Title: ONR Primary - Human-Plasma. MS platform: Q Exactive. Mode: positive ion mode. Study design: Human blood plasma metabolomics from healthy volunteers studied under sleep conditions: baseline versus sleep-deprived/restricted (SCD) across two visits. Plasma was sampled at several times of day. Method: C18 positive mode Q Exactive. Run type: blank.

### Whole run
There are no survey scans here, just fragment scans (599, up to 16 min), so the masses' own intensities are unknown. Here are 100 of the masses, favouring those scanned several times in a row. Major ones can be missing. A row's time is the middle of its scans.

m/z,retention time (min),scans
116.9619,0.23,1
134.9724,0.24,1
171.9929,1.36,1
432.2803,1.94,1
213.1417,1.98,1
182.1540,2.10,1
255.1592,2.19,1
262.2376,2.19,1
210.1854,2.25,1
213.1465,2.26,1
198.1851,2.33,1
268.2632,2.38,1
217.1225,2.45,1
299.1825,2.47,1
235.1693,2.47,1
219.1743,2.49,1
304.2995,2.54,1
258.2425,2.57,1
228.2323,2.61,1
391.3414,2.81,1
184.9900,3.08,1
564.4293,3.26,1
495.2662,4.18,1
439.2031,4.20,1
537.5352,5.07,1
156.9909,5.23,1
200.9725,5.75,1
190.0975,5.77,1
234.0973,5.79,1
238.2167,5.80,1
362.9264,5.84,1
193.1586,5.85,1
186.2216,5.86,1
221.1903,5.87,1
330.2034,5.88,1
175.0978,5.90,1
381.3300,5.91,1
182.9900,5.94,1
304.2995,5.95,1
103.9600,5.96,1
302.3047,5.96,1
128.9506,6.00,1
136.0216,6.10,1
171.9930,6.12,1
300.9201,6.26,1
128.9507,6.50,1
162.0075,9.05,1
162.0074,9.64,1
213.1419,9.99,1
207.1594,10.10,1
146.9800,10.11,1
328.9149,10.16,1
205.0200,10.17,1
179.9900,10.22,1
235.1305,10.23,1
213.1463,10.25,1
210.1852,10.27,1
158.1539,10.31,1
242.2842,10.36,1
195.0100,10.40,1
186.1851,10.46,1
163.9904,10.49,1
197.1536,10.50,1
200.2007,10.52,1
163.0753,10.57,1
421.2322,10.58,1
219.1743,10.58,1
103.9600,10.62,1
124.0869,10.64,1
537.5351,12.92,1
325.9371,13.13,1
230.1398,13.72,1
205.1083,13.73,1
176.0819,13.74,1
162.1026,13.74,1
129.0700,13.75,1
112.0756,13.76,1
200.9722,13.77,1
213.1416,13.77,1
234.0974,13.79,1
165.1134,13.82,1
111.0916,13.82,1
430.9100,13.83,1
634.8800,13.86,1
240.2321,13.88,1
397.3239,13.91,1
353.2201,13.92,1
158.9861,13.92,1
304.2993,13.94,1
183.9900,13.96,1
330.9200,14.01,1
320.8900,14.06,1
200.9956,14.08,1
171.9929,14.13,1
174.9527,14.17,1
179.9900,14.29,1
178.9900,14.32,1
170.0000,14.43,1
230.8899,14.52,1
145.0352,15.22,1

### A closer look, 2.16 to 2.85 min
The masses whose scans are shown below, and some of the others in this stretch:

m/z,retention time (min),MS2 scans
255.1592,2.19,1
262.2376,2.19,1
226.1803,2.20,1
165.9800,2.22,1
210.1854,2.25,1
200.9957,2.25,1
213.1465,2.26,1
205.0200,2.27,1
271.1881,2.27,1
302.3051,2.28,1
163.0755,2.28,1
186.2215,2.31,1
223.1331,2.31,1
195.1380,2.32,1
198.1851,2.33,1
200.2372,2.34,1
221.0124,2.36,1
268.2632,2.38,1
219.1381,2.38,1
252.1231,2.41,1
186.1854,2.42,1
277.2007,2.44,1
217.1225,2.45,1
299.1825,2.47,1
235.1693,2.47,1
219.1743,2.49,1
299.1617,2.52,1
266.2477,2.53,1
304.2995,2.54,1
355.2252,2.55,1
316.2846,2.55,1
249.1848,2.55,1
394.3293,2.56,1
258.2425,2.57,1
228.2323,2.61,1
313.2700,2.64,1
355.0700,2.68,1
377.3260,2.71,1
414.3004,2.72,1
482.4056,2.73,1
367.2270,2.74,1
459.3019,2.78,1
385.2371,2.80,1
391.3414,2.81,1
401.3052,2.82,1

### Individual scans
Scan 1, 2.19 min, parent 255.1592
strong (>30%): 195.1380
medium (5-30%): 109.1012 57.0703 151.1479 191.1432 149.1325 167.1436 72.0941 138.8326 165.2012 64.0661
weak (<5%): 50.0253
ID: Ion C14H23O4+, likely [M+H]+ of C14H22O4; structure open.
Peaks:
195.1380: C12H19O2+ (C2H4O2 lost)
191.1432: C13H19O+ (CH2O2 + H2O lost)
167.1436: C11H19O+ (C3H4O3 lost)
151.1479: C11H19+
149.1325: C11H17+
109.1012: C8H13+
57.0703: C4H9+

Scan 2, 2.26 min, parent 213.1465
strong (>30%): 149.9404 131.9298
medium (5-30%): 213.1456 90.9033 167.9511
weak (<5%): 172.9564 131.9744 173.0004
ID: Likely inorganic or metal-containing ion.

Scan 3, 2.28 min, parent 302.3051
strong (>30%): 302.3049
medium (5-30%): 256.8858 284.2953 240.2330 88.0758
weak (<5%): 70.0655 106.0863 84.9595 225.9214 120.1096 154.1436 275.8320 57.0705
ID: Ion C18H40NO2+, likely [M+H]+ of C18H39NO2; structure open.
Peaks:
302.3049: C18H40NO2+ (precursor)
284.2953: C18H38NO+ (H2O lost)
240.2330: C15H30NO+
106.0863: C4H12NO2+
88.0758: C4H10NO+
70.0655: C4H8N+
57.0705: C4H9+
Possible structures (probability):
2,2'-(Tetradecylimino)diethanol, CCCCCCCCCCCCCCN(CCO)CCO as [M+H]+: 7%
stearic acid, CCCCCCCCCCCCCCCCCC(=O)O as [M+NH4]+: 7%
something else: 86%

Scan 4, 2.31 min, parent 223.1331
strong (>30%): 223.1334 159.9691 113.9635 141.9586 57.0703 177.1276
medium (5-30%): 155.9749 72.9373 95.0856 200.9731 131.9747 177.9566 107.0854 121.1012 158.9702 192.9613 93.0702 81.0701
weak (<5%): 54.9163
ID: Composition C13H19O3+; not identified further. This scan alone may not settle the call. Some main peaks are unassigned, so the spectrum may be mixed.

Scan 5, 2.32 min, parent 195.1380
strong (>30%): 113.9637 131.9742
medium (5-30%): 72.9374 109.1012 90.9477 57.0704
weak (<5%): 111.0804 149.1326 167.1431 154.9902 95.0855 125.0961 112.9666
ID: Ion C12H19O2+, likely [M+H]+ of C12H18O2; structure open. Some main peaks are unassigned, so the spectrum may be mixed.

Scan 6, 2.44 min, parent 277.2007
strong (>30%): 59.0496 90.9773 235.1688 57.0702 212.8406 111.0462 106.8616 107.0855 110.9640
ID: Composition C14H29O5+; not identified further. This scan alone may not settle the call.

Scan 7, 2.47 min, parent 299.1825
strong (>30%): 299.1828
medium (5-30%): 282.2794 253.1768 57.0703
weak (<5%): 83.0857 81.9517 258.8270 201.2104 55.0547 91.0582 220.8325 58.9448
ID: Composition C14H28NaO5+; not identified further. Another ion of the same compound would help confirm this.

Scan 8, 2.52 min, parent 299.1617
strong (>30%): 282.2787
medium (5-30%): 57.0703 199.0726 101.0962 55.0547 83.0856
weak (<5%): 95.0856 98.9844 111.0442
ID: Likely Bis(2-butoxyethyl) hydrogen phosphate, CCCCOCCOP(=O)(O)OCCOCCCC (C12H27O6P, [M+H]+). Some main peaks are unassigned, so the spectrum may be mixed.

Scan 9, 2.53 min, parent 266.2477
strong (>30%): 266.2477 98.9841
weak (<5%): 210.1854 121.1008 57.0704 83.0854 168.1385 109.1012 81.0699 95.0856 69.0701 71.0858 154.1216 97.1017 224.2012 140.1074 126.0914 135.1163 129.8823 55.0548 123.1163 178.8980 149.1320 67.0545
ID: Tentative composition C17H32NO+.

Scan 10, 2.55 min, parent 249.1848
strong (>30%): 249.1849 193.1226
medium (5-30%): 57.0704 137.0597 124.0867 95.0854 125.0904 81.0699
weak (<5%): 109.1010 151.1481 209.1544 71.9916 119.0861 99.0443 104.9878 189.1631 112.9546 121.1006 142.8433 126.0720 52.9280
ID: Tentatively 3',5'-Bis(tert-butyl)-4'-hydroxyacetophenone, CC(=O)c1cc(C(C)(C)C)c(O)c(C(C)(C)C)c1 (C16H24O2, [M+H]+).
Peaks:
249.1849: C16H25O2+ (precursor)
209.1544: C13H21O2+ (C3H4 lost)
193.1226: C12H17O2+ (C4H8 lost)
189.1631: C14H21+ (C2H4O2 lost)
151.1481: C11H19+ (C5H6O2 lost)
137.0597: C8H9O2+
121.1006: C9H13+
119.0861: C9H11+
109.1010: C8H13+
99.0443: C5H7O2+
95.0854: C7H11+
81.0699: C6H9+
57.0704: C4H9+
Possible structures for C16H24O2 [M+H]+ (probability):
3',5'-Bis(tert-butyl)-4'-hydroxyacetophenone, CC(=O)c1cc(C(C)(C)C)c(O)c(C(C)(C)C)c1: 68%
methyl 3,5-ditert-butylbenzoate, COC(=O)c1cc(C(C)(C)C)cc(C(C)(C)C)c1: 6%
3,5-ditert-butyl-2-methoxybenzaldehyde, COc1c(C=O)cc(C(C)(C)C)cc1C(C)(C)C: 4%
something else: 22%

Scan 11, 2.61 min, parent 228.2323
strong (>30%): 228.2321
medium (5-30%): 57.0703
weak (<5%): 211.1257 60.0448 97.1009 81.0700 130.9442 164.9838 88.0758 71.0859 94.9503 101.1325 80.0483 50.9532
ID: Ion C14H30NO+, likely [M+H]+ of C14H29NO; structure open.
Peaks:
228.2321: C14H30NO+ (precursor)
101.1325: C7H17+
97.1009: C7H13+
88.0758: C4H10NO+
81.0700: C6H9+
71.0859: C5H11+
60.0448: C2H6NO+
57.0703: C4H9+
Possible structures for C14H29NO [M+H]+ (probability):
Tetradecanamide, CCCCCCCCCCCCCC(N)=O: 43%
N-dodecylacetamide, CCCCCCCCCCCCNC(C)=O: 11%
N-decylbutanamide, CCCCCCCCCCNC(=O)CCC: 8%
something else: 38%

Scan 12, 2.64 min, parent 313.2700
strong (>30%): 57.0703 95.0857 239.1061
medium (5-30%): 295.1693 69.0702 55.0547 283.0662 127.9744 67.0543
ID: Unknown.

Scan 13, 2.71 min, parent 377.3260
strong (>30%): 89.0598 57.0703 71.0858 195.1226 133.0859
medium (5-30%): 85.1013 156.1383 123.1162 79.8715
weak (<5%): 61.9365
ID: Tentatively 2-[2-[2-(2-tridecoxyethoxy)ethoxy]ethoxy]ethanol, CCCCCCCCCCCCCOCCOCCOCCOCCO or a related isomer (C21H44O5, [M+H]+).
Peaks:
195.1226: C8H19O5+
123.1162: C9H15+
85.1013: C6H13+
71.0858: C5H11+
57.0703: C4H9+

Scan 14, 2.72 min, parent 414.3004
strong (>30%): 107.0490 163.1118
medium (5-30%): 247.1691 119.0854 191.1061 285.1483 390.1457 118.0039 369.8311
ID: Ion C26H40NO3+, likely [M+NH4]+ of C26H36O3; structure open.
Peaks:
285.1483: C18H21O3+
247.1691: C16H23O2+
191.1061: C12H15O2+
163.1118: C11H15O+
119.0854: C9H11+
107.0490: C7H7O+

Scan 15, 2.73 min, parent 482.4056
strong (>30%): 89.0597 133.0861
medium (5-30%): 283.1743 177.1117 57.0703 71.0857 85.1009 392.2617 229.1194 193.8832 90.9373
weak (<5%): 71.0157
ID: Ion C25H56NO7+, likely [M+NH4]+ of C25H52O7; structure open.
Peaks:
283.1743: C12H27O7+
85.1009: C6H13+
71.0857: C5H11+
57.0703: C4H9+
Possible structures for C25H52O7 [M+NH4]+ (probability):
CCCCCCCCCCCCCOCCOCCOCCOCCOCCOCCO: 28%
CCCCCCCCCCCC(C)OCCOCCOCCOCCOCCOCCO (in silico): 6%
something else: 66%

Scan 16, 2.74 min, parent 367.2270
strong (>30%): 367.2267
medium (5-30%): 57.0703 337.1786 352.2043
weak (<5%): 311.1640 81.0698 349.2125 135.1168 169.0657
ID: Tentative composition C24H31O3+.
Peaks:
367.2267: C24H31O3+ (precursor)
352.2043: C23H28O3+•
337.1786: C22H25O3+ (C2H6 lost)
311.1640: C20H23O3+ (C4H8 lost)
169.0657: C12H9O+
135.1168: C10H15+
81.0698: C6H9+
57.0703: C4H9+

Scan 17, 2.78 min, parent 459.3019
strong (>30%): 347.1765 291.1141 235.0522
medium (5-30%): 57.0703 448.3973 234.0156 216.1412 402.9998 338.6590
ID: Ion C28H44O3P+, likely [M+H]+ of C28H43O3P; structure open. Class: Benzene and substituted derivatives.
Peaks:
347.1765: C20H28O3P+
291.1141: C16H20O3P+
235.0522: C12H12O3P+
57.0703: C4H9+
Possible structures for C28H43O3P [M+H]+ (probability):
bis(2,4-ditert-butylphenyl) hydrogen phosphite, CC(C)(C)c1ccc(OP(O)Oc2ccc(C(C)(C)C)cc2C(C)(C)C)c(C(C)(C)C)c1: 49%
bis(3,5-ditert-butylphenyl) hydrogen phosphite, CC(C)(C)c1cc(OP(O)Oc2cc(C(C)(C)C)cc(C(C)(C)C)c2)cc(C(C)(C)C)c1: 3%
bis(3,4-ditert-butylphenyl) hydrogen phosphite, CC(C)(C)c1ccc(OP(O)Oc2ccc(C(C)(C)C)c(C(C)(C)C)c2)cc1C(C)(C)C: 3%
something else: 45%

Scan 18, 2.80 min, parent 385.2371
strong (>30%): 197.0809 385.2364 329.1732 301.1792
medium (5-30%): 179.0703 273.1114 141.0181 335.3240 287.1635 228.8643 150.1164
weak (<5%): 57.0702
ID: Composition C24H33O4+; not identified further.
Peaks:
385.2364: C24H33O4+ (precursor)
329.1732: C20H25O4+ (C4H8 lost)
301.1792: C19H25O3+ (C5H8O lost)
287.1635: C18H23O3+ (C6H10O lost)
273.1114: C16H17O4+
197.0809: C10H13O4+
179.0703: C10H11O3+
141.0181: C6H5O4+
57.0702: C4H9+

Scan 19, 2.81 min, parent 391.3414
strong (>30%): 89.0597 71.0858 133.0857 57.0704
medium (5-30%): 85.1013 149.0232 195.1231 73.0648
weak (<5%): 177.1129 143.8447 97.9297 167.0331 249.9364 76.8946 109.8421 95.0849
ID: Tentatively 2-[2-[2-(2-tetradecoxyethoxy)ethoxy]ethoxy]ethanol, CCCCCCCCCCCCCCOCCOCCOCCOCCO or a related isomer (C22H46O5, [M+H]+).
Peaks:
195.1231: C8H19O5+
85.1013: C6H13+
73.0648: C4H9O+
71.0858: C5H11+
57.0704: C4H9+

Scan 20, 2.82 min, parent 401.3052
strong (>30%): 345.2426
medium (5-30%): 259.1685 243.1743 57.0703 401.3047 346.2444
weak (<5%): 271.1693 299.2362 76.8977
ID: Composition C26H41O3+; not identified further.
Peaks:
401.3047: C26H41O3+ (precursor)
345.2426: C22H33O3+ (C4H8 lost)
271.1693: C18H23O2+
259.1685: C17H23O2+
243.1743: C17H23O+
57.0703: C4H9+

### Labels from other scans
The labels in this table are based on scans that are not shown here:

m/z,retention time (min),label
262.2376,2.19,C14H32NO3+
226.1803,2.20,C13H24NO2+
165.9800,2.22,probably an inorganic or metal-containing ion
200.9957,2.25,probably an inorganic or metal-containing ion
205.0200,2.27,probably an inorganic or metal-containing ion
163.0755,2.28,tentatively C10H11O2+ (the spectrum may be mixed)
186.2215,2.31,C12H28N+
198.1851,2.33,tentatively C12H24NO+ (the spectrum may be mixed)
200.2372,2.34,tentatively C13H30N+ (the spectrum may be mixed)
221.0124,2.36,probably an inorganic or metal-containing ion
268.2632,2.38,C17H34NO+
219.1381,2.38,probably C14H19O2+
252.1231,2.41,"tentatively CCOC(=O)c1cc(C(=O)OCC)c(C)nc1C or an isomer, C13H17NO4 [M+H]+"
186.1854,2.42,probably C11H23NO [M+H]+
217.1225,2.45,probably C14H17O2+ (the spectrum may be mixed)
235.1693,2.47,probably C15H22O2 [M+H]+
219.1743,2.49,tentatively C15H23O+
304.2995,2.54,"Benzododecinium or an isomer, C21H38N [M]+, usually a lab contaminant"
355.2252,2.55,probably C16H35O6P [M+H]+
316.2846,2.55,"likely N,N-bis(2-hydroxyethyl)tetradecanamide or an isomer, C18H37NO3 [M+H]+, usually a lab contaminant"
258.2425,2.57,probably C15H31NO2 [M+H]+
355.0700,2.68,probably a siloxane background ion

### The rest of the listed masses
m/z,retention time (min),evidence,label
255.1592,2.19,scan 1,probably C14H22O4 [M+H]+
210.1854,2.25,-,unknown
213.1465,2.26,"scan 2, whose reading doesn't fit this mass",unknown
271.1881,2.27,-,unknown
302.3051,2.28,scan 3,probably C18H39NO2 [M+H]+
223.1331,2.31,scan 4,probably C13H19O3+ (the spectrum may be mixed)
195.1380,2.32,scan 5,probably C12H18O2 [M+H]+ (the spectrum may be mixed)
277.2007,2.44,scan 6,probably C14H29O5+
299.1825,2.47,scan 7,probably C14H28NaO5+
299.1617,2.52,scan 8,"likely Bis(2-butoxyethyl) hydrogen phosphate, C12H27O6P [M+H]+ (the spectrum may be mixed), usually a lab contaminant"
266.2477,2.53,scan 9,tentatively C17H32NO+
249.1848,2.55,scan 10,"tentatively 3',5'-Bis(tert-butyl)-4'-hydroxyacetophenone, C16H24O2 [M+H]+, usually a lab contaminant"
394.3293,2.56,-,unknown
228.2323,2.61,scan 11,probably C14H29NO [M+H]+
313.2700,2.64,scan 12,unknown
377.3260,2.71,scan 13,"tentatively 2-[2-[2-(2-tridecoxyethoxy)ethoxy]ethoxy]ethanol or an isomer, C21H44O5 [M+H]+, usually a lab contaminant"
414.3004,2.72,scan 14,probably C26H36O3 [M+NH4]+
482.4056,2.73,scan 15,probably C25H52O7 [M+NH4]+
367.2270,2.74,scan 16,tentatively C24H31O3+
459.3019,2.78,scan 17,probably C28H43O3P [M+H]+
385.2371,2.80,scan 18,C24H33O4+
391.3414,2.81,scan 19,"tentatively 2-[2-[2-(2-tetradecoxyethoxy)ethoxy]ethoxy]ethanol or an isomer, C22H46O5 [M+H]+, usually a lab contaminant"
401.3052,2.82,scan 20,C26H41O3+